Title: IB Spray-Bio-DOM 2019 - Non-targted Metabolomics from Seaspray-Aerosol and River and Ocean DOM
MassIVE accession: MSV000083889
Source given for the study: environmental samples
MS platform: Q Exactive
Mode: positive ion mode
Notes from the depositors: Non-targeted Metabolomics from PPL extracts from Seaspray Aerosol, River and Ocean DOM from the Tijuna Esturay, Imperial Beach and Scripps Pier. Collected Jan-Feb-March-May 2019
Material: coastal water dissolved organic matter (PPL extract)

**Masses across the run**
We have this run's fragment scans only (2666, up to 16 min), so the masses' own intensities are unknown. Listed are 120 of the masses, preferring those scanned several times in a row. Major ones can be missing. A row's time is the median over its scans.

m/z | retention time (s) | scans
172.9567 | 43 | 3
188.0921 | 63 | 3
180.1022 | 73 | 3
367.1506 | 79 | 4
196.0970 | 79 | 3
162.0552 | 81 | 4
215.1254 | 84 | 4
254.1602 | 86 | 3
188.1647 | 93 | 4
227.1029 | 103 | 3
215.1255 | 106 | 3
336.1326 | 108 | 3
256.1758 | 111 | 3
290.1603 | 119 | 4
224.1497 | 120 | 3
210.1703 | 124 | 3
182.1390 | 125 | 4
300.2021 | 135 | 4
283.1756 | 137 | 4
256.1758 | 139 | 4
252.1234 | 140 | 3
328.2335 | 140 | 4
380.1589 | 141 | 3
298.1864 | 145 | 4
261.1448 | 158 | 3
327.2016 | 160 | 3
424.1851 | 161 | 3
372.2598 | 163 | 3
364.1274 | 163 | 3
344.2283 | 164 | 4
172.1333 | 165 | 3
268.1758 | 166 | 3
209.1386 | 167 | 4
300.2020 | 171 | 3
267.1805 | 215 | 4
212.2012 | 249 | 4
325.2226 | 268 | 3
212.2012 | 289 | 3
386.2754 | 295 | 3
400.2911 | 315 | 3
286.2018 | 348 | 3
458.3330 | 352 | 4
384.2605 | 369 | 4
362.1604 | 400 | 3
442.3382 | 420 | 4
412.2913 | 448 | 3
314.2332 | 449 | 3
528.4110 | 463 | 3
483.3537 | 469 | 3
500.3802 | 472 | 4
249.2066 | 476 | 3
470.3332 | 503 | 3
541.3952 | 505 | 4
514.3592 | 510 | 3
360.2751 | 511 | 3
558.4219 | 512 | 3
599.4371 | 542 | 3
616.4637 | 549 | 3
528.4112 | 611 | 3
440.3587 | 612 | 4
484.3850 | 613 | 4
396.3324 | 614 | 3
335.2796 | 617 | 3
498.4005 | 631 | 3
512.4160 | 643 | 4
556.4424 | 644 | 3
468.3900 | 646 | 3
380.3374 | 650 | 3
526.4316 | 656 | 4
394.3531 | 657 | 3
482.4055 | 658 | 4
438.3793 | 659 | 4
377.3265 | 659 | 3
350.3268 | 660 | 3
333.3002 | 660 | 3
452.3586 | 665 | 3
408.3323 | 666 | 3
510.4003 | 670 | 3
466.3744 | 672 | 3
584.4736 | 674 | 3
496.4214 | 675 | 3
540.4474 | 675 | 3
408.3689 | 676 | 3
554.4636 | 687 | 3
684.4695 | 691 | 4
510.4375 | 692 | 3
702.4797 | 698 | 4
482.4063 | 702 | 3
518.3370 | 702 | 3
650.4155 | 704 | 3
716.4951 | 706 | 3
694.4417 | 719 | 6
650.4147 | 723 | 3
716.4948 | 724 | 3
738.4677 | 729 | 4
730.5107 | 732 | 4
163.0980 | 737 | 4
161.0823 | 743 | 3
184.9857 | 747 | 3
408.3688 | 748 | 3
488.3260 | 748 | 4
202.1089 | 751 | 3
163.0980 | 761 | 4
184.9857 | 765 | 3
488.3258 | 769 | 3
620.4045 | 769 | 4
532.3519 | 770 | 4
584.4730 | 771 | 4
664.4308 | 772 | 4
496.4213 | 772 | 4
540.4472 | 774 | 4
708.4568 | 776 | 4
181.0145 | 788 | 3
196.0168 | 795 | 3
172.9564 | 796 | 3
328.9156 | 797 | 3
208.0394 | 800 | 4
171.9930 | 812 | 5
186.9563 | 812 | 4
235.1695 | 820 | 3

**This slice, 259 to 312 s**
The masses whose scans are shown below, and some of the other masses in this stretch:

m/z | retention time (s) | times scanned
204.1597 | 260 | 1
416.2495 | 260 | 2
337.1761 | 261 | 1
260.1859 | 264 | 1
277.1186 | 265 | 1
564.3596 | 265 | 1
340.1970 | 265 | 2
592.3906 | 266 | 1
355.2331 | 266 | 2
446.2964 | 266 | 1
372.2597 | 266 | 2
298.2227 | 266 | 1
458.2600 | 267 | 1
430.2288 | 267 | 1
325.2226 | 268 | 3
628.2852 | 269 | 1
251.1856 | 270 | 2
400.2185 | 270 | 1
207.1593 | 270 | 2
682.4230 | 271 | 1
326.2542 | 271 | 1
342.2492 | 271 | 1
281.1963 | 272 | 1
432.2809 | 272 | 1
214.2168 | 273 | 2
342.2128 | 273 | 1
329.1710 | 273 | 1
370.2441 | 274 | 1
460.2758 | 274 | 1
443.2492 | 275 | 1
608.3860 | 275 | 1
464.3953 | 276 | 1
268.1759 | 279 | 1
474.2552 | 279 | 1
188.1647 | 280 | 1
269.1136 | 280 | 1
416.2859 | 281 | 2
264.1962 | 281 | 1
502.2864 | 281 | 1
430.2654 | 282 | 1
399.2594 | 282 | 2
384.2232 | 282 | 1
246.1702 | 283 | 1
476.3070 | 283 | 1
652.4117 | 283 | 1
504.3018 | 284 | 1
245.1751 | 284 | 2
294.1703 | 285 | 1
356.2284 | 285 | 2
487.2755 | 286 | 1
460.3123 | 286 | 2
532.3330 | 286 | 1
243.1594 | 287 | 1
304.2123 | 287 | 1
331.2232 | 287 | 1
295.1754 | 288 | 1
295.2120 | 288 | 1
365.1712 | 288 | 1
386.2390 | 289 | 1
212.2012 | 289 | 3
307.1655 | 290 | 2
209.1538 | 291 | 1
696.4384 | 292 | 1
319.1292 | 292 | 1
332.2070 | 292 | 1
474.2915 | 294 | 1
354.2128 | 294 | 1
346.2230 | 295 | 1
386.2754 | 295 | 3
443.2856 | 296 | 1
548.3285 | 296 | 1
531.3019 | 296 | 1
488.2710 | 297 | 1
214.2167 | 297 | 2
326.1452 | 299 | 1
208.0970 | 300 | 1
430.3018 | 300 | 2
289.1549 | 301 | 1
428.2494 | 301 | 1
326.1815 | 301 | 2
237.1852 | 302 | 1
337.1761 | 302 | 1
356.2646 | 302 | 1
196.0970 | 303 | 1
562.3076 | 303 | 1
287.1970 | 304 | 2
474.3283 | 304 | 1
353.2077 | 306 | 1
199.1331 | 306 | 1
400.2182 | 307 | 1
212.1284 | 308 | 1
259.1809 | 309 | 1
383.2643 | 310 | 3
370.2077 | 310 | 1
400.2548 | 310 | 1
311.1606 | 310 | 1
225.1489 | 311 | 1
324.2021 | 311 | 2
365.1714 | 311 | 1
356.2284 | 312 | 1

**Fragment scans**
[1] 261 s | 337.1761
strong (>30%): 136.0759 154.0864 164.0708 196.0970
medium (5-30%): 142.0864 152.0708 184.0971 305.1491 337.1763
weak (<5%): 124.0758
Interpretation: Ion formula C17H25N2O5+; adduct and structure open.
Peak assignments:
  337.1763: C17H25N2O5+ precursor
  305.1491: C16H21N2O4+ loss of CH4O
  196.0970: C10H14NO3+ loss of C7H11NO2
  184.0971: C9H14NO3+ loss of C8H11NO2
  164.0708: C9H10NO2+ loss of C8H15NO3
  154.0864: C8H12NO2+ loss of C9H13NO3
  152.0708: C8H10NO2+ loss of C9H15NO3
  142.0864: C7H12NO2+ loss of C10H13NO3
  136.0759: C8H10NO+
  124.0758: C7H10NO+

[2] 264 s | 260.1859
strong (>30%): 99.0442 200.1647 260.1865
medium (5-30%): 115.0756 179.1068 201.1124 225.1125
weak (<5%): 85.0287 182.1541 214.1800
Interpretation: Ion formula C13H26NO4+; adduct and structure open. This scan alone may not settle the call.
Peak assignments:
  260.1865: C13H26NO4+ precursor
  214.1800: C12H24NO2+ loss of CH2O2
  201.1124: C10H17O4+ loss of C3H9N
  200.1647: C11H22NO2+ loss of C2H4O2
  182.1541: C11H20NO+ loss of C2H6O3
  179.1068: C11H15O2+
  115.0756: C6H11O2+ loss of C7H15NO2
  99.0442: C5H7O2+ loss of C8H19NO2
  85.0287: C4H5O2+ loss of C9H21NO2

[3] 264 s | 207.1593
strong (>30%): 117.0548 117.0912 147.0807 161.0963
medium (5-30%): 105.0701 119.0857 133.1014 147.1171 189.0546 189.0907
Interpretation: Tentative composition C10H23O4+.

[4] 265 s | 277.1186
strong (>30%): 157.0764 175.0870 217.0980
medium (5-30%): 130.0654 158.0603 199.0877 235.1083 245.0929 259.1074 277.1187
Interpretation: C14H17N2O4+; most likely C14H16N2O4 as [M+H]+. No structure assigned.
Possible structures for C14H16N2O4 [M+H]+ (probability):
  COC(=O)C1CC2(O)c3ccccc3NC2N1C(C)=O: 7%
  COC(=O)C(Cc1c(O)[nH]c2ccccc12)NC(C)=O: 5%
  methyl 2-acetamido-3-(1-hydroxyindol-3-yl)propanoate, COC(=O)C(Cc1cn(O)c2ccccc12)NC(C)=O: 4%
  not listed: 84%
Peak assignments:
  277.1187: C14H17N2O4+ precursor
  259.1074: C14H15N2O3+ loss of H2O
  245.0929: C13H13N2O3+ loss of CH4O
  235.1083: C12H15N2O3+ loss of C2H2O
  217.0980: C12H13N2O2+ loss of C2H4O2
  199.0877: C12H11N2O+ loss of C2H6O3
  175.0870: C10H11N2O+ loss of C4H6O3
  158.0603: C10H8NO+ loss of C4H9NO3
  157.0764: C10H9N2+ loss of C4H8O4
  130.0654: C9H8N+ loss of C5H9NO4

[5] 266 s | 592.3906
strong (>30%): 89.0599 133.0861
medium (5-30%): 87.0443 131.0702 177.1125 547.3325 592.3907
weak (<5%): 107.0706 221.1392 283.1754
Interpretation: C26H58NO13+; most likely C26H54O13 as [M+NH4]+. No structure assigned. Likely class: Organooxygen compounds.
Possible structures for C26H54O13 [M+NH4]+ (probability):
  CCOCCOCCOCCOCCOCCOCCOCCOCCOCCOCCOCCOCCO: 43%
  OCCOCCOCCOCCOCCOCCCCOCCOCCOCCOCCOCCOCCO: 5%
  not listed: 52%
Peak assignments:
  592.3907: C26H58NO13+ precursor
  547.3325: C24H51O13+ loss of C2H7N
  221.1392: C10H21O5+
  177.1125: C8H17O4+
  133.0861: C6H13O3+
  131.0702: C6H11O3+
  89.0599: C4H9O2+
  87.0443: C4H7O2+

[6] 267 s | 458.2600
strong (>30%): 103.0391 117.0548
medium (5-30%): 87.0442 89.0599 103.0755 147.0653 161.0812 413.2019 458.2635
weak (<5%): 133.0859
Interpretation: [M+NH4]+ of C19H36O11; a weak lead is COC(=O)CCOCCOCCOCCOCCOCCOCCOCC(=O)OC or something close to it. Likely class: Carboxylic acids and derivatives.
Possible structures (probability):
  COC(=O)CCOCCOCCOCCOCCOCCOCCOCC(=O)OC as [M+NH4]+: 34%
  NOCCOCCOCCOCCOCCOCCOCCOCCOCCC(=O)O as [M+H]+: 16%
  COC(=O)CCOCCOCCOCCOCCOCCOCCOCCC(=O)O as [M+NH4]+: 3%
  not listed: 47%
Peak assignments:
  458.2635: C19H40NO11+ precursor
  413.2019: C17H33O11+ loss of C2H7N
  161.0812: C7H13O4+
  147.0653: C6H11O4+
  133.0859: C6H13O3+
  117.0548: C5H9O3+
  103.0755: C5H11O2+
  103.0391: C4H7O3+
  89.0599: C4H9O2+
  87.0442: C4H7O2+

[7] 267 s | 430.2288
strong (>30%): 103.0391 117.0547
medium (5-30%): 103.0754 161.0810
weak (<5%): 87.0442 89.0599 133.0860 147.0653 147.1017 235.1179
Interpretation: Likely COC(=O)COCCOCCOCCOCCOCCOCCOCC(=O)O (C17H32O11, [M+NH4]+).
Possible structures for C17H32O11 [M+NH4]+ (probability):
  COC(=O)COCCOCCOCCOCCOCCOCCOCC(=O)O: 74%
  not listed: 26%
Peak assignments:
  161.0810: C7H13O4+ (piece *CCOCCOCC(=O)OC)
  147.0653: C6H11O4+
  117.0547: C5H9O3+ (piece *CCOCC(=O)OC)
  103.0754: C5H11O2+
  103.0391: C4H7O3+
  89.0599: C4H9O2+
  87.0442: C4H7O2+

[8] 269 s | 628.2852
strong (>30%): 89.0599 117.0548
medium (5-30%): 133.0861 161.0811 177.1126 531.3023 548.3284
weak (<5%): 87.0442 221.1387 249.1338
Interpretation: Mass differences fit SO3 to 548.3284. Small ions: 161.0811 C7H13O4+, 133.0861 C6H13O3+, 117.0548 C5H9O3+, 89.0599 C4H9O2+. Possible markers: 133.0861 (polyethylene glycol unit), 89.0599 (polyethylene glycol unit).

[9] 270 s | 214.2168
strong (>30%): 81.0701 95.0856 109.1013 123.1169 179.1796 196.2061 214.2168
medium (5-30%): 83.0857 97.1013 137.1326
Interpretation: C13H28NO+; most likely C13H27NO as [M+H]+. No structure assigned.
Peak assignments:
  214.2168: C13H28NO+ precursor
  196.2061: C13H26N+ loss of H2O
  179.1796: C13H23+ loss of H2O + NH3
  137.1326: C10H17+
  109.1013: C8H13+
  97.1013: C7H13+ loss of C6H15NO
  95.0856: C7H11+
  83.0857: C6H11+ loss of C7H17NO
  81.0701: C6H9+

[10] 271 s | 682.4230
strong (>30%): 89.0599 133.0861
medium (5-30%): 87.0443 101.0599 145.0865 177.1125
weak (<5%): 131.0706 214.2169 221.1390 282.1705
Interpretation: C29H64NO16+; most likely C29H60O16 as [M+NH4]+. No structure assigned.
Possible structures for C29H60O16 [M+NH4]+ (probability):
  OCCOCCOCCOCCOCCOCCOCCOCC(O)COCCOCCOCCOCCOCCOCCO (in silico): 9%
  COC(O)COCCOCCOCCOCCOCCOCCOCCOCCOCCOCCOCCOCCOCCO: 5%
  OCCOCCOCCOCCOCCOCCOCC(O)CC(O)COCCOCCOCCOCCOCCOCCO (in silico): 3%
  not listed: 83%
Peak assignments:
  282.1705: C15H24NO4+
  221.1390: C10H21O5+
  214.2169: C13H28NO+
  177.1125: C8H17O4+
  145.0865: C7H13O3+
  133.0861: C6H13O3+
  131.0706: C6H11O3+
  101.0599: C5H9O2+
  89.0599: C4H9O2+
  87.0443: C4H7O2+

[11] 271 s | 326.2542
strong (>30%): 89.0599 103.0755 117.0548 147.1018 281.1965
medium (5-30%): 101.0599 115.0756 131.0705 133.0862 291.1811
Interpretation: Tentative composition C15H36NO6+. The call may need more than this one scan.
Peak assignments:
  281.1965: C13H29O6+ loss of C2H7N
  147.1018: C7H15O3+
  133.0862: C6H13O3+
  131.0705: C6H11O3+
  117.0548: C5H9O3+
  115.0756: C6H11O2+
  103.0755: C5H11O2+
  101.0599: C5H9O2+
  89.0599: C4H9O2+

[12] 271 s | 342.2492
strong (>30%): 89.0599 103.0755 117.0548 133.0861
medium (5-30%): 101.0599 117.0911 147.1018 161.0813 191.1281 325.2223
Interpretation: C15H36NO7+; most likely C15H32O7 as [M+NH4]+. No structure assigned.
Peak assignments:
  325.2223: C15H33O7+ loss of NH3
  161.0813: C7H13O4+
  147.1018: C7H15O3+
  133.0861: C6H13O3+
  117.0911: C6H13O2+
  117.0548: C5H9O3+
  103.0755: C5H11O2+
  101.0599: C5H9O2+
  89.0599: C4H9O2+

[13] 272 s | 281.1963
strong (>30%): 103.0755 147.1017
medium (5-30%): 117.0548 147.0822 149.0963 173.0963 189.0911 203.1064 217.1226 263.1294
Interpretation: C13H29O6+; most likely C13H28O6 as [M+H]+. No structure assigned.
Peak assignments:
  149.0963: C10H13O+
  147.1017: C7H15O3+ loss of C6H14O3
  117.0548: C5H9O3+
  103.0755: C5H11O2+ loss of C8H18O4

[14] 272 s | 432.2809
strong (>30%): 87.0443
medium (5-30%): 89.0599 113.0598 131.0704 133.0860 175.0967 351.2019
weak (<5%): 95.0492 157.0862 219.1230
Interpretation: Likely Nonaethylene glycol, OCCOCCOCCOCCOCCOCCOCCOCCOCCO (C18H38O10, [M+NH4]+). Likely class: Organooxygen compounds.
Possible structures for C18H38O10 [M+NH4]+ (probability):
  Nonaethylene glycol, OCCOCCOCCOCCOCCOCCOCCOCCOCCO: 79%
  not listed: 21%
Peak assignments:
  351.2019: C16H31O8+
  175.0967: C8H15O4+
  157.0862: C8H13O3+
  133.0860: C6H13O3+ (piece *CCOCCOCCO)
  131.0704: C6H11O3+
  113.0598: C6H9O2+
  89.0599: C4H9O2+ (piece *CCOCCO)
  87.0443: C4H7O2+

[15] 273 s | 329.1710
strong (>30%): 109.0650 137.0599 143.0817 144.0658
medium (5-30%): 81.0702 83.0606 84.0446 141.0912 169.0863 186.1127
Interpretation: C15H25N2O6+; most likely C15H24N2O6 as [M+H]+. No structure assigned.
Possible structures for C15H24N2O6 [M+H]+ (probability):
  COC(=O)CCCCC=CC(=O)NC(CCC(N)=O)C(=O)OC (in silico): 13%
  not listed: 87%
Peak assignments:
  186.1127: C9H16NO3+ loss of C6H9NO3
  169.0863: C9H13O3+ loss of C6H12N2O3
  144.0658: C6H10NO3+ loss of C9H15NO3
  143.0817: C6H11N2O2+ loss of C9H14O4
  141.0912: C8H13O2+ loss of C7H12N2O4
  137.0599: C8H9O2+ loss of C7H16N2O4
  109.0650: C7H9O+
  84.0446: C4H6NO+
  83.0606: C4H7N2+
  81.0702: C6H9+

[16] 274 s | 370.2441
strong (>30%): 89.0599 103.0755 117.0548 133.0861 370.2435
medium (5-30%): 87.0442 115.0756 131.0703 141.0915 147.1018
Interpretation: C16H36NO8+; most likely C16H32O8 as [M+NH4]+. No structure assigned.
Possible structures for C16H32O8 [M+NH4]+ (probability):
  CCOC(=O)CCOCCOCCOCCOCCOCCOC: 31%
  COC(=O)COCCOCCOCCOCCOCCOC(C)C: 22%
  not listed: 47%
Peak assignments:
  370.2435: C16H36NO8+ precursor
  147.1018: C7H15O3+
  141.0915: C8H13O2+
  133.0861: C6H13O3+
  131.0703: C6H11O3+
  117.0548: C5H9O3+
  115.0756: C6H11O2+
  103.0755: C5H11O2+
  89.0599: C4H9O2+
  87.0442: C4H7O2+

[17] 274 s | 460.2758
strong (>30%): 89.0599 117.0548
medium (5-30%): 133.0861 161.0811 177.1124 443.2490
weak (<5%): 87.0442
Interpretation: Likely COC(=O)COCCOCCOCCOCCOCCOCCOCCOCCO (C19H38O11, [M+NH4]+).
Possible structures for C19H38O11 [M+NH4]+ (probability):
  COC(=O)COCCOCCOCCOCCOCCOCCOCCOCCO: 74%
  O=C(O)CCOCCOCCOCCOCCOCCOCCOCCOCCO: 5%
  not listed: 21%
Peak assignments:
  443.2490: C19H39O11+ loss of NH3
  177.1124: C8H17O4+ (piece *CCOCCOCCOCCO)
  161.0811: C7H13O4+
  133.0861: C6H13O3+ (piece *CCOCCOCCO)
  117.0548: C5H9O3+
  89.0599: C4H9O2+ (piece *CCOCCO)

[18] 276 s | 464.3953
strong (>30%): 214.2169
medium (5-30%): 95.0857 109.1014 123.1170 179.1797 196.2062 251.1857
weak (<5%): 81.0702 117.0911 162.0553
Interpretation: Precursor ion composition C25H54NO6+; no structure assigned.
Peak assignments:
  251.1857: C12H27O5+
  214.2169: C13H28NO+
  196.2062: C13H26N+
  179.1797: C13H23+
  123.1170: C9H15+
  117.0911: C6H13O2+
  109.1014: C8H13+
  95.0857: C7H11+

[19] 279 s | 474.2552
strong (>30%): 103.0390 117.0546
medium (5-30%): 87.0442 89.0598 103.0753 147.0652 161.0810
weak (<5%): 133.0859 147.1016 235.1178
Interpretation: Likely COC(=O)COCCOCCOCCOCCOCCOCCOCCOCC(=O)O (C19H36O12, [M+NH4]+).
Possible structures for C19H36O12 [M+NH4]+ (probability):
  COC(=O)COCCOCCOCCOCCOCCOCCOCCOCC(=O)O: 72%
  not listed: 28%
Peak assignments:
  161.0810: C7H13O4+ (piece *CCOCCOCC(=O)OC)
  147.0652: C6H11O4+
  133.0859: C6H13O3+
  117.0546: C5H9O3+ (piece *CCOCC(=O)OC)
  103.0753: C5H11O2+
  103.0390: C4H7O3+
  89.0598: C4H9O2+
  87.0442: C4H7O2+

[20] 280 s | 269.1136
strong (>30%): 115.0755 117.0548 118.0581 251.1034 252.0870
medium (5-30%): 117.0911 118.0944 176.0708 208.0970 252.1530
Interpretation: Ion formula C12H17N2O5+; adduct and structure open.
Peak assignments:
  252.0870: C12H14NO5+ loss of NH3
  251.1034: C12H15N2O4+ loss of H2O
  208.0970: C11H14NO3+ loss of CH3NO2
  176.0708: C10H10NO2+ loss of C2H7NO3
  117.0911: C6H13O2+ loss of C6H4N2O3
  117.0548: C5H9O3+ loss of C7H8N2O2
  115.0755: C6H11O2+ loss of C6H6N2O3

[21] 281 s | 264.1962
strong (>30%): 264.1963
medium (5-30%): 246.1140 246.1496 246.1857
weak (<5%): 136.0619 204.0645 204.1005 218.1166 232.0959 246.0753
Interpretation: C16H26NO2+; most likely C16H25NO2 as [M+H]+. No structure assigned.

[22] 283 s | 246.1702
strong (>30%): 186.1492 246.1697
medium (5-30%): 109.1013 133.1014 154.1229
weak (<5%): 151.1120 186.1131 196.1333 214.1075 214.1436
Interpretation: Ion formula C12H24NO4+; adduct and structure open.
Peak assignments:
  246.1697: C12H24NO4+ precursor
  214.1436: C11H20NO3+ loss of CH4O
  196.1333: C11H18NO2+
  186.1492: C10H20NO2+ loss of C2H4O2
  186.1131: C9H16NO3+ loss of C3H8O
  154.1229: C9H16NO+ loss of C3H8O3
  151.1120: C10H15O+
  133.1014: C10H13+
  109.1013: C8H13+ loss of C4H11NO4

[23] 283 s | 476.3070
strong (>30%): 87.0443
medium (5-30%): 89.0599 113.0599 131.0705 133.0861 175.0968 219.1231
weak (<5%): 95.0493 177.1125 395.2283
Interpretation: Likely decaethylene glycol, OCCOCCOCCOCCOCCOCCOCCOCCOCCOCCO (C20H42O11, [M+NH4]+). Likely class: Organooxygen compounds.
Possible structures for C20H42O11 [M+NH4]+ (probability):
  decaethylene glycol, OCCOCCOCCOCCOCCOCCOCCOCCOCCOCCO: 73%
  COC(COCCOCCOCCOCCOCCOCCOCCOCCO)OC: 3%
  not listed: 24%
Peak assignments:
  395.2283: C18H35O9+
  219.1231: C10H19O5+
  177.1125: C8H17O4+ (piece *CCOCCOCCOCCO)
  175.0968: C8H15O4+
  133.0861: C6H13O3+ (piece *CCOCCOCCO)
  131.0705: C6H11O3+
  113.0599: C6H9O2+
  95.0493: C6H7O+
  89.0599: C4H9O2+ (piece *CCOCCO)
  87.0443: C4H7O2+

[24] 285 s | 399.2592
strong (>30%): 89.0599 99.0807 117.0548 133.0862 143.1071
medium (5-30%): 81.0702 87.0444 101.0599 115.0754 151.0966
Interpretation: C18H39O9+; most likely C18H38O9 as [M+H]+. No structure assigned.
Possible structures for C18H38O9 [M+H]+ (probability):
  CCC(CO)(COCCOCCOCCO)COCCOCCOCCO (in silico): 8%
  CCC(COCCOCCO)(COCCOCCO)COCCOCCO: 5%
  not listed: 87%
Peak assignments:
  151.0966: C6H15O4+
  143.1071: C8H15O2+
  133.0862: C6H13O3+
  117.0548: C5H9O3+
  115.0754: C6H11O2+
  101.0599: C5H9O2+
  99.0807: C6H11O+
  89.0599: C4H9O2+
  87.0444: C4H7O2+
  81.0702: C6H9+

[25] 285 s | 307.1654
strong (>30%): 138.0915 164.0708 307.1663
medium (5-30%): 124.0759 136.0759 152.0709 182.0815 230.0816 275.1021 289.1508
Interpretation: Tentative composition C16H23N2O4+.
Peak assignments:
  307.1663: C16H23N2O4+ precursor
  230.0816: C13H12NO3+
  182.0815: C9H12NO3+ loss of C7H11NO
  164.0708: C9H10NO2+ loss of C7H13NO2
  152.0709: C8H10NO2+ loss of C8H13NO2
  138.0915: C8H12NO+ loss of C8H11NO3
  136.0759: C8H10NO+ loss of C8H13NO3
  124.0759: C7H10NO+ loss of C9H13NO3

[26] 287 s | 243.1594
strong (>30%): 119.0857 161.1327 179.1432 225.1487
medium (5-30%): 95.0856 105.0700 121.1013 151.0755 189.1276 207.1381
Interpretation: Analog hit: Dodecanedioic acid | O=C(O)CCCCCCCCCCC(=O)O | [M+H]+ | delta +12.0000 | +C. So [M+H]+ of C13H22O4. The formula is firmer than the structure.
Peak assignments:
  225.1487: C13H21O3+ loss of H2O
  207.1381: C13H19O2+ loss of 2 H2O
  189.1276: C13H17O+ loss of 3 H2O
  179.1432: C12H19O+ loss of CH2O2 + H2O
  161.1327: C12H17+
  121.1013: C9H13+ loss of C4H10O4
  119.0857: C9H11+
  105.0700: C8H9+
  95.0856: C7H11+ loss of C6H12O4

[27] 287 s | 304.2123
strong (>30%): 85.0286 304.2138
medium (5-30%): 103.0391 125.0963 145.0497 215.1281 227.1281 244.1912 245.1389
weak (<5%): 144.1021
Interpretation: acylcarnitine; CAR 8:0;O; C15H29NO5; [M+H]+.
Peak assignments:
  304.2138: C15H30NO5+ precursor
  245.1389: C12H21O5+ loss of C3H9N
  244.1912: C13H26NO3+ loss of C2H4O2
  227.1281: C12H19O4+
  215.1281: C11H19O4+ loss of C4H11NO
  145.0497: C6H9O4+ loss of C9H21NO
  144.1021: C7H14NO2+ loss of C8H16O3
  125.0963: C8H13O+ loss of C7H17NO4
  103.0391: C4H7O3+
  85.0286: C4H5O2+

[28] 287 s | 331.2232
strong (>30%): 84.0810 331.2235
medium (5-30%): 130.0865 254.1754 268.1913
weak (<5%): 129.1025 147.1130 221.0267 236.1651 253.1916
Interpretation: C16H31N2O5+; most likely C16H30N2O5 as [M+H]+. No structure assigned. Likely class: Carboxylic acids and derivatives.
Possible structures for C16H30N2O5 [M+H]+ (probability):
  NC(CCCCNC(=O)CCCCCCCCC(=O)O)C(=O)O (in silico): 12%
  NCCCCC(NC(=O)CCCCCCCCC(=O)O)C(=O)O (in silico): 7%
  not listed: 81%
Peak assignments:
  331.2235: C16H31N2O5+ precursor
  268.1913: C15H26NO3+ loss of CH5NO2
  254.1754: C14H24NO3+ loss of C2H7NO2
  236.1651: C14H22NO2+
  147.1130: C6H15N2O2+ loss of C10H16O3
  130.0865: C6H12NO2+
  84.0810: C5H10N+

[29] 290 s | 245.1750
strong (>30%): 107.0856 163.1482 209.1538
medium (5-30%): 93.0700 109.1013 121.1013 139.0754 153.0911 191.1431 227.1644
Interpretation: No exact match. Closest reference: 3-hydroxylauric acid, CCCCCCCCCC(O)CC(=O)O ([M+H]+ 217.1798), shifted by +27.9949 (+CO). So [M+H]+ of C13H24O4. The scaffold is a hypothesis.
Peak assignments:
  227.1644: C13H23O3+ loss of H2O
  209.1538: C13H21O2+ loss of 2 H2O
  191.1431: C13H19O+ loss of 3 H2O
  163.1482: C12H19+
  121.1013: C9H13+
  109.1013: C8H13+ loss of C5H12O4
  107.0856: C8H11+
  93.0700: C7H9+

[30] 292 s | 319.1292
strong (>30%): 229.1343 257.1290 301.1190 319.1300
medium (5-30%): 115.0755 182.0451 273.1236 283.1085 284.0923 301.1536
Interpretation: C16H19N2O5+; most likely C16H18N2O5 as [M+H]+. No structure assigned.
Peak assignments:
  319.1300: C16H19N2O5+ precursor
  301.1190: C16H17N2O4+ loss of H2O
  284.0923: C16H14NO4+ loss of H2O + NH3
  283.1085: C16H15N2O3+ loss of 2 H2O
  273.1236: C15H17N2O3+ loss of CH2O2
  257.1290: C15H17N2O2+ loss of CH2O3
  229.1343: C14H17N2O+ loss of C2H2O4
  182.0451: C8H8NO4+ loss of C8H11NO
  115.0755: C6H11O2+

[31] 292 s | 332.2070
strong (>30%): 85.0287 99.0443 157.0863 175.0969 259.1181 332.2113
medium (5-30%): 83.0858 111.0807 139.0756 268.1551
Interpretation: Level 3: CAR 9:1;O2 | C16H29NO6 | [M+H]+.
Peak assignments:
  268.1551: C14H22NO4+
  259.1181: C12H19O6+ loss of C4H11N
  175.0969: C8H15O4+ loss of C8H15NO2
  157.0863: C8H13O3+ loss of C8H17NO3
  139.0756: C8H11O2+ loss of C8H19NO4
  111.0807: C7H11O+
  99.0443: C5H7O2+
  85.0287: C4H5O2+
  83.0858: C6H11+

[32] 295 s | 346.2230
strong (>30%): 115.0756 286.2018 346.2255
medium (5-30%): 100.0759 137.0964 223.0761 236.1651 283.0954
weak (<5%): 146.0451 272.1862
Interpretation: Mass differences fit C2H4O2 to 286.2018. Candidate ion formulas, none certain: C17H32NO6+ 0.81. The first would be C17H31NO6 as [M+H]+. Under C17H32NO6+: assigned product ions: 286.2018 C15H28NO4+, 272.1862 C14H26NO4+, 236.1651 C14H22NO2+, 146.0451 C5H8NO4+, 137.0964 C9H13O+, 115.0756 C6H11O2+, 100.0759 C5H10NO+.

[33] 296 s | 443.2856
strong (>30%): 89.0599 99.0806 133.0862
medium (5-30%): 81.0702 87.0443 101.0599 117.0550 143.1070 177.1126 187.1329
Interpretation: C20H43O10+; most likely C20H42O10 as [M+H]+. No structure assigned.
Possible structures for C20H42O10 [M+H]+ (probability):
  CCC(CO)(COCCOCCOCCO)COCCOCCOCCOCCO (in silico): 8%
  CCC(COCCOCCO)(COCCOCCO)COCCOCCOCCO: 7%
  CCC(O)COCCOCCOCCOCCOCCOCCOCCOCCO: 4%
  OCCOCCOCCOCCOCCCCC(O)COCCOCCOCCO (in silico): 3%
  not listed: 78%
Peak assignments:
  187.1329: C10H19O3+
  177.1126: C8H17O4+
  143.1070: C8H15O2+
  133.0862: C6H13O3+
  117.0550: C5H9O3+
  101.0599: C5H9O2+
  99.0806: C6H11O+
  89.0599: C4H9O2+
  87.0443: C4H7O2+
  81.0702: C6H9+

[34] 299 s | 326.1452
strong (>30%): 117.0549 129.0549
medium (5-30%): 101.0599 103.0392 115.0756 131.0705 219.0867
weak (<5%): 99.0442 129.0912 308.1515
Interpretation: C12H24NO9+; most likely C12H20O9 as [M+NH4]+. No structure assigned.
Possible structures for C12H20O9 [M+NH4]+ (probability):
  methyl 2-[2,3-bis(2-methoxy-2-oxoethoxy)propoxy]acetate, COC(=O)COCC(COCC(=O)OC)OCC(=O)OC: 31%
  2,3-bis(acetyloxymethoxy)propoxymethyl acetate, CC(=O)OCOCC(COCOC(C)=O)OCOC(C)=O: 6%
  2,3-bis(2-hydroxypropanoyloxy)propyl 2-hydroxypropanoate, CC(O)C(=O)OCC(COC(=O)C(C)O)OC(=O)C(C)O: 4%
  not listed: 59%
Peak assignments:
  219.0867: C9H15O6+ loss of C3H9NO3
  131.0705: C6H11O3+ loss of C6H13NO6
  129.0549: C6H9O3+ loss of C6H15NO6
  117.0549: C5H9O3+
  115.0756: C6H11O2+
  103.0392: C4H7O3+
  101.0599: C5H9O2+
  99.0442: C5H7O2+

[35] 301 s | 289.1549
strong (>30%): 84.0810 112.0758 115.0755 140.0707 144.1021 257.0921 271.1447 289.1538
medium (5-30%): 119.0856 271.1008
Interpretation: C16H21N2O3+; most likely C16H20N2O3 as [M+H]+. No structure assigned.
Peak assignments:
  289.1538: C16H21N2O3+ precursor
  271.1447: C16H19N2O2+ loss of H2O
  144.1021: C7H14NO2+ loss of C9H7NO
  140.0707: C7H10NO2+ loss of C9H11NO
  119.0856: C9H11+ loss of C7H10N2O3
  115.0755: C6H11O2+ loss of C10H10N2O
  112.0758: C6H10NO+ loss of C10H11NO2
  84.0810: C5H10N+

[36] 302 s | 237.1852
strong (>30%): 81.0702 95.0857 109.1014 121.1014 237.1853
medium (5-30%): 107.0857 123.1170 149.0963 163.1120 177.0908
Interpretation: Ion formula C15H25O2+; adduct and structure open.
Possible structures (probability):
  farnesoic acid, CC(C)=CCCC(C)=CCCC(C)=CC(=O)O as [M+H]+: 7%
  CC(=CC(=O)O)CCC1C(C)(C)CCCC1(C)O as [M+H-H2O]+: 3%
  not listed: 90%
Peak assignments:
  237.1853: C15H25O2+ precursor
  163.1120: C11H15O+ loss of C4H10O
  149.0963: C10H13O+ loss of C5H12O
  123.1170: C9H15+ loss of C6H10O2
  121.1014: C9H13+ loss of C6H12O2
  109.1014: C8H13+ loss of C7H12O2
  107.0857: C8H11+ loss of C7H14O2
  95.0857: C7H11+ loss of C8H14O2
  81.0702: C6H9+ loss of C9H16O2

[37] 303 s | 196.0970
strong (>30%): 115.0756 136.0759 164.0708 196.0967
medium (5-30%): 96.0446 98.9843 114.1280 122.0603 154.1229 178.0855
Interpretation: Ion formula C10H14NO3+; adduct and structure open.
Peak assignments:
  196.0967: C10H14NO3+ precursor
  164.0708: C9H10NO2+ loss of CH4O
  136.0759: C8H10NO+ loss of C2H4O2
  122.0603: C7H8NO+ loss of C3H6O2
  115.0756: C6H11O2+ loss of C4H3NO
  96.0446: C5H6NO+ loss of C5H8O2

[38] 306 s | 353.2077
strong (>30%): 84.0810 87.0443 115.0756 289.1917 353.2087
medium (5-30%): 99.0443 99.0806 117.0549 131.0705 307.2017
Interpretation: C18H29N2O5+; most likely C18H28N2O5 as [M+H]+. No structure assigned.
Peak assignments:
  353.2087: C18H29N2O5+ precursor
  307.2017: C17H27N2O3+ loss of CH2O2
  289.1917: C17H25N2O2+ loss of CH2O2 + H2O
  131.0705: C6H11O3+
  117.0549: C5H9O3+
  115.0756: C6H11O2+
  99.0806: C6H11O+
  99.0443: C5H7O2+
  87.0443: C4H7O2+
  84.0810: C5H10N+

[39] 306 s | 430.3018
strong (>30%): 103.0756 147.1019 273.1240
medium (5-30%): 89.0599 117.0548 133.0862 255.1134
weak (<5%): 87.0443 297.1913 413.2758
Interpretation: C19H44NO9+; most likely C19H40O9 as [M+NH4]+. No structure assigned.
Possible structures for C19H40O9 [M+NH4]+ (probability):
  CCOCCOCCOCCOCCOCCOCCOCCOCCOC (in silico): 6%
  COCCOCCOCCOCCOCCOCCOCC(C)OCC(C)O (in silico): 4%
  not listed: 90%
Peak assignments:
  147.1019: C7H15O3+
  133.0862: C6H13O3+
  117.0548: C5H9O3+
  103.0756: C5H11O2+
  89.0599: C4H9O2+

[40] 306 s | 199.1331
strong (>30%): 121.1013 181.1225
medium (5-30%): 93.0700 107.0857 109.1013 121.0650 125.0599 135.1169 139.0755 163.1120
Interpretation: C11H19O3+; most likely C11H18O3 as [M+H]+. No structure assigned.
Peak assignments:
  181.1225: C11H17O2+ loss of H2O
  163.1120: C11H15O+ loss of 2 H2O
  139.0755: C8H11O2+ loss of C3H8O
  135.1169: C10H15+ loss of CH2O2 + H2O
  125.0599: C7H9O2+ loss of C4H10O
  121.1013: C9H13+ loss of C2H6O3
  121.0650: C8H9O+
  109.1013: C8H13+ loss of C3H6O3
  107.0857: C8H11+ loss of C3H8O3
  93.0700: C7H9+ loss of C4H10O3

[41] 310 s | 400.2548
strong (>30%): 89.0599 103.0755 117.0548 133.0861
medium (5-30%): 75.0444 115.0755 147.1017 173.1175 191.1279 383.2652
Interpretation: C17H38NO9+; most likely C17H34O9 as [M+NH4]+. No structure assigned. This scan alone may not settle the call.
Possible structures (probability):
  COCCOCCOCCOCCOCCOCCOCCC(=O)OC as [M+NH4]+: 14%
  CCOCCOCCOCCOCCOCCOCCOCC(=O)OC as [M+NH4]+: 5%
  COCCOCCOCCOCCOCCOCCOCCOCCON as [M+H]+: 4%
  not listed: 77%
Peak assignments:
  191.1279: C9H19O4+
  173.1175: C9H17O3+
  147.1017: C7H15O3+
  133.0861: C6H13O3+
  117.0548: C5H9O3+
  115.0755: C6H11O2+
  103.0755: C5H11O2+
  89.0599: C4H9O2+
  75.0444: C3H7O2+

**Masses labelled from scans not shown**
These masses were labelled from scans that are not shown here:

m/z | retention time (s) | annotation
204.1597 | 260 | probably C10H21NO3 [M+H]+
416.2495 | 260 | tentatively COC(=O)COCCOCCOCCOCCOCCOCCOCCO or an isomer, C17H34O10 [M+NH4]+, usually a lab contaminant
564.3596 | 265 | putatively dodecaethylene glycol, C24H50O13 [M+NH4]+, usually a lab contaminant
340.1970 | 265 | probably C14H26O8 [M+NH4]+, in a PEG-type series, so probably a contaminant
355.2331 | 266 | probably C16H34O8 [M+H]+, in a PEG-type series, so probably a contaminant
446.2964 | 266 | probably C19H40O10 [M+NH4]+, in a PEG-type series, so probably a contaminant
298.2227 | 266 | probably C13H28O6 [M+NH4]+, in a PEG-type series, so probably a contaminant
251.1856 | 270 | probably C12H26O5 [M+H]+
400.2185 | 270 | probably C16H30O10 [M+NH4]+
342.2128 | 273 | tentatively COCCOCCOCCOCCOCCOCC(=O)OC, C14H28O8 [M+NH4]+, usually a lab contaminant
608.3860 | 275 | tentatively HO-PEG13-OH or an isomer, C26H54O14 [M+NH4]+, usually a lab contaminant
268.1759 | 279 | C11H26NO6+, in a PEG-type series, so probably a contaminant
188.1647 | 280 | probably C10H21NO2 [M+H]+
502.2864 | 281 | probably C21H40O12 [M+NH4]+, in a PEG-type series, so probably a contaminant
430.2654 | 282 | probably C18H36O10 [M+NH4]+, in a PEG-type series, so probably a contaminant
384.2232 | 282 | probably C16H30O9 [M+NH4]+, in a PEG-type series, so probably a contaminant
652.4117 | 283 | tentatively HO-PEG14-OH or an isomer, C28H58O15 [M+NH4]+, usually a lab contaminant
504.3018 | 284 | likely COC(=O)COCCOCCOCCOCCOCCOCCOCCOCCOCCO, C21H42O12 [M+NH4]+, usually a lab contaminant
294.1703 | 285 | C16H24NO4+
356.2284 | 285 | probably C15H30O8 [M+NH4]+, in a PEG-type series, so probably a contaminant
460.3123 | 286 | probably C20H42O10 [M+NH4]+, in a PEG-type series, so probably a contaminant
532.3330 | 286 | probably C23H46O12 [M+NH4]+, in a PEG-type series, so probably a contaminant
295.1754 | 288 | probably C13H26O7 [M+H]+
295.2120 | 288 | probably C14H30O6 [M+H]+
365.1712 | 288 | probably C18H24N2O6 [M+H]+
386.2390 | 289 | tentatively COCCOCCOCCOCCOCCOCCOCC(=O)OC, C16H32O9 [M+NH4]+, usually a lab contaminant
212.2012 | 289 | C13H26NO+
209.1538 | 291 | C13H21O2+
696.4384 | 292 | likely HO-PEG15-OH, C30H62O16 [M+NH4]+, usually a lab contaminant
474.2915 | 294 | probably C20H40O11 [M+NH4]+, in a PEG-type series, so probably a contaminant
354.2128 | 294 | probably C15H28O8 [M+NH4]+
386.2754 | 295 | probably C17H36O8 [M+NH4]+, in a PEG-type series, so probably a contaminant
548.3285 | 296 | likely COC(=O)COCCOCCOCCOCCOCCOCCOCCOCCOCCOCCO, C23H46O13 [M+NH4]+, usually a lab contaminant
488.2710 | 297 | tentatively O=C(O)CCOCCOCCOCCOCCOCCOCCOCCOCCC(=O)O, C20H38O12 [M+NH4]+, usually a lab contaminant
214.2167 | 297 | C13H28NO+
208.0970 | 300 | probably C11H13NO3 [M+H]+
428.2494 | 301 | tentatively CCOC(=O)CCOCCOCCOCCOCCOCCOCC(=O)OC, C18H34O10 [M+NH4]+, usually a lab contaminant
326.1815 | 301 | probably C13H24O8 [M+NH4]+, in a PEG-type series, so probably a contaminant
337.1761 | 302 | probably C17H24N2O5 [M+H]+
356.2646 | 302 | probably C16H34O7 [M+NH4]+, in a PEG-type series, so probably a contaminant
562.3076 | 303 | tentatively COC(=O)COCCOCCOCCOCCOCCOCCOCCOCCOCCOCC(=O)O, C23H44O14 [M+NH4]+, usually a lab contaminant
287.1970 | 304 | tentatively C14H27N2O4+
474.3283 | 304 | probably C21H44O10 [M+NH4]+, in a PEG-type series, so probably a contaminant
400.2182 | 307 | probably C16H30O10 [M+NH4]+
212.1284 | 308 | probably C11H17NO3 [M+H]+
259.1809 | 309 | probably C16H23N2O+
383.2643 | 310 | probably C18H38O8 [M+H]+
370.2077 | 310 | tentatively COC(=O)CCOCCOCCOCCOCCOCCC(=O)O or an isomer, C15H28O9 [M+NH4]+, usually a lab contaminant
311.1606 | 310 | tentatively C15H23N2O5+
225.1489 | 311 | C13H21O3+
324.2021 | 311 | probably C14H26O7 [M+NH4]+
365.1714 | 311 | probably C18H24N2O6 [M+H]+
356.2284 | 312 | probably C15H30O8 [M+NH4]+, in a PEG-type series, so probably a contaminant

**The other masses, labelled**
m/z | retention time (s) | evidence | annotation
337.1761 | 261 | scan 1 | C17H25N2O5+
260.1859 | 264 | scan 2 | probably C13H26NO4+
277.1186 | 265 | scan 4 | probably C14H16N2O4 [M+H]+
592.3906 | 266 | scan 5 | probably C26H54O13 [M+NH4]+, in a PEG-type series, so probably a contaminant
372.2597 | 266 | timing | probably [M+NH4]+ of the molecule that gives 355.2331 (C16H34O8), in a PEG-type series, so probably a contaminant
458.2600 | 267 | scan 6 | tentatively COC(=O)CCOCCOCCOCCOCCOCCOCCOCC(=O)OC or an isomer, C19H36O11 [M+NH4]+, usually a lab contaminant
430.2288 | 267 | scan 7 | likely COC(=O)COCCOCCOCCOCCOCCOCCOCC(=O)O, C17H32O11 [M+NH4]+, usually a lab contaminant
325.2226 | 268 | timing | probably [M+H]+ of the molecule that gives 342.2492 (C15H32O7), in a PEG-type series, so probably a contaminant
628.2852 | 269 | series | probably a PEG-type polymer or detergent, one of a series 44.026 Da apart in neutral mass
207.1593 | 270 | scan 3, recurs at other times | tentatively C10H23O4+ (perhaps background, or a peak's tail)
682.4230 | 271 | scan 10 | probably C29H60O16 [M+NH4]+, in a PEG-type series, so probably a contaminant
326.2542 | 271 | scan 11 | tentatively C15H36NO6+
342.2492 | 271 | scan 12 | probably C15H32O7 [M+NH4]+, in a PEG-type series, so probably a contaminant
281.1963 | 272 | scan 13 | probably C13H28O6 [M+H]+
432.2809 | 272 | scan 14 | likely Nonaethylene glycol, C18H38O10 [M+NH4]+, usually a lab contaminant
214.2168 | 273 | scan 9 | probably C13H27NO [M+H]+
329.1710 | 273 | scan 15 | probably C15H24N2O6 [M+H]+
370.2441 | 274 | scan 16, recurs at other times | probably C16H32O8 [M+NH4]+ (perhaps background, or a peak's tail)
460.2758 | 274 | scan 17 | likely COC(=O)COCCOCCOCCOCCOCCOCCOCCOCCO, C19H38O11 [M+NH4]+, usually a lab contaminant
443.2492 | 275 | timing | probably [M+H]+ of the molecule that gives 460.2758 (likely COC(=O)COCCOCCOCCOCCOCCOCCOCCOCCO), usually a lab contaminant
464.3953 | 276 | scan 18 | C25H54NO6+
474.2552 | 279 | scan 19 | likely COC(=O)COCCOCCOCCOCCOCCOCCOCCOCC(=O)O, C19H36O12 [M+NH4]+, usually a lab contaminant
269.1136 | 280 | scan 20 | C12H17N2O5+
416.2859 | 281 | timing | probably [M+NH4]+ of the molecule that gives 399.2594 (C18H38O9), in a PEG-type series, so probably a contaminant
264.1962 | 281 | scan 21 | probably C16H25NO2 [M+H]+
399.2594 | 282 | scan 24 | probably C18H38O9 [M+H]+, in a PEG-type series, so probably a contaminant
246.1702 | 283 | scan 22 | C12H24NO4+
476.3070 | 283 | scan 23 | likely decaethylene glycol, C20H42O11 [M+NH4]+, usually a lab contaminant
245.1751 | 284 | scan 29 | probably C13H24O4 [M+H]+
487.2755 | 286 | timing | probably [M+H]+ of the molecule that gives 504.3018 (likely COC(=O)COCCOCCOCCOCCOCCOCCOCCOCCOCCO), usually a lab contaminant
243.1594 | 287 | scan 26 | probably C13H22O4 [M+H]+
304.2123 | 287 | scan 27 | CAR 8:0;O, C15H29NO5 [M+H]+
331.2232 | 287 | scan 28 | probably C16H30N2O5 [M+H]+
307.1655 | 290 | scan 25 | tentatively C16H23N2O4+
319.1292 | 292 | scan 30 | probably C16H18N2O5 [M+H]+
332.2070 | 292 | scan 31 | CAR 9:1;O2, C16H29NO6 [M+H]+
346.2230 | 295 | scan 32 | unknown
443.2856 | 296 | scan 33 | probably C20H42O10 [M+H]+, in a PEG-type series, so probably a contaminant
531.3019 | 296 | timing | probably [M+H]+ of the molecule that gives 548.3285 (likely COC(=O)COCCOCCOCCOCCOCCOCCOCCOCCOCCOCCO), usually a lab contaminant
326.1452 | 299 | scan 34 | probably C12H20O9 [M+NH4]+
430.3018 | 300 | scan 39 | probably C19H40O9 [M+NH4]+, in a PEG-type series, so probably a contaminant
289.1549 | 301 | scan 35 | probably C16H20N2O3 [M+H]+
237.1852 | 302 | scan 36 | C15H25O2+
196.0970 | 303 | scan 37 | C10H14NO3+
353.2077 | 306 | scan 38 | probably C18H28N2O5 [M+H]+
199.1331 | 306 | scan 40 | probably C11H18O3 [M+H]+
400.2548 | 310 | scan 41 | probably C17H34O9 [M+NH4]+, in a PEG-type series, so probably a contaminant

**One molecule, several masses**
- At 266 s, 2 masses probably come from one molecule, C16H34O8, in a PEG-type series, so probably a contaminant: 355.2331 [M+H]+ and 372.2597 [M+NH4]+.
- At 271 s, 2 masses probably come from one molecule, C15H32O7, in a PEG-type series, so probably a contaminant: 342.2492 [M+NH4]+ and 325.2226 [M+H]+.
- At 274 s, 2 masses probably come from one molecule, likely COC(=O)COCCOCCOCCOCCOCCOCCOCCOCCO (C19H38O11), usually a lab contaminant: 460.2758 [M+NH4]+ and 443.2492 [M+H]+.
- At 282 s, 2 masses probably come from one molecule, C18H38O9, in a PEG-type series, so probably a contaminant: 399.2594 [M+H]+ and 416.2859 [M+NH4]+.
- At 284 s, 2 masses probably come from one molecule, likely COC(=O)COCCOCCOCCOCCOCCOCCOCCOCCOCCO (C21H42O12), usually a lab contaminant: 504.3018 [M+NH4]+ and 487.2755 [M+H]+.
- At 296 s, 2 masses probably come from one molecule, likely COC(=O)COCCOCCOCCOCCOCCOCCOCCOCCOCCOCCO (C23H46O13), usually a lab contaminant: 548.3285 [M+NH4]+ and 531.3019 [M+H]+.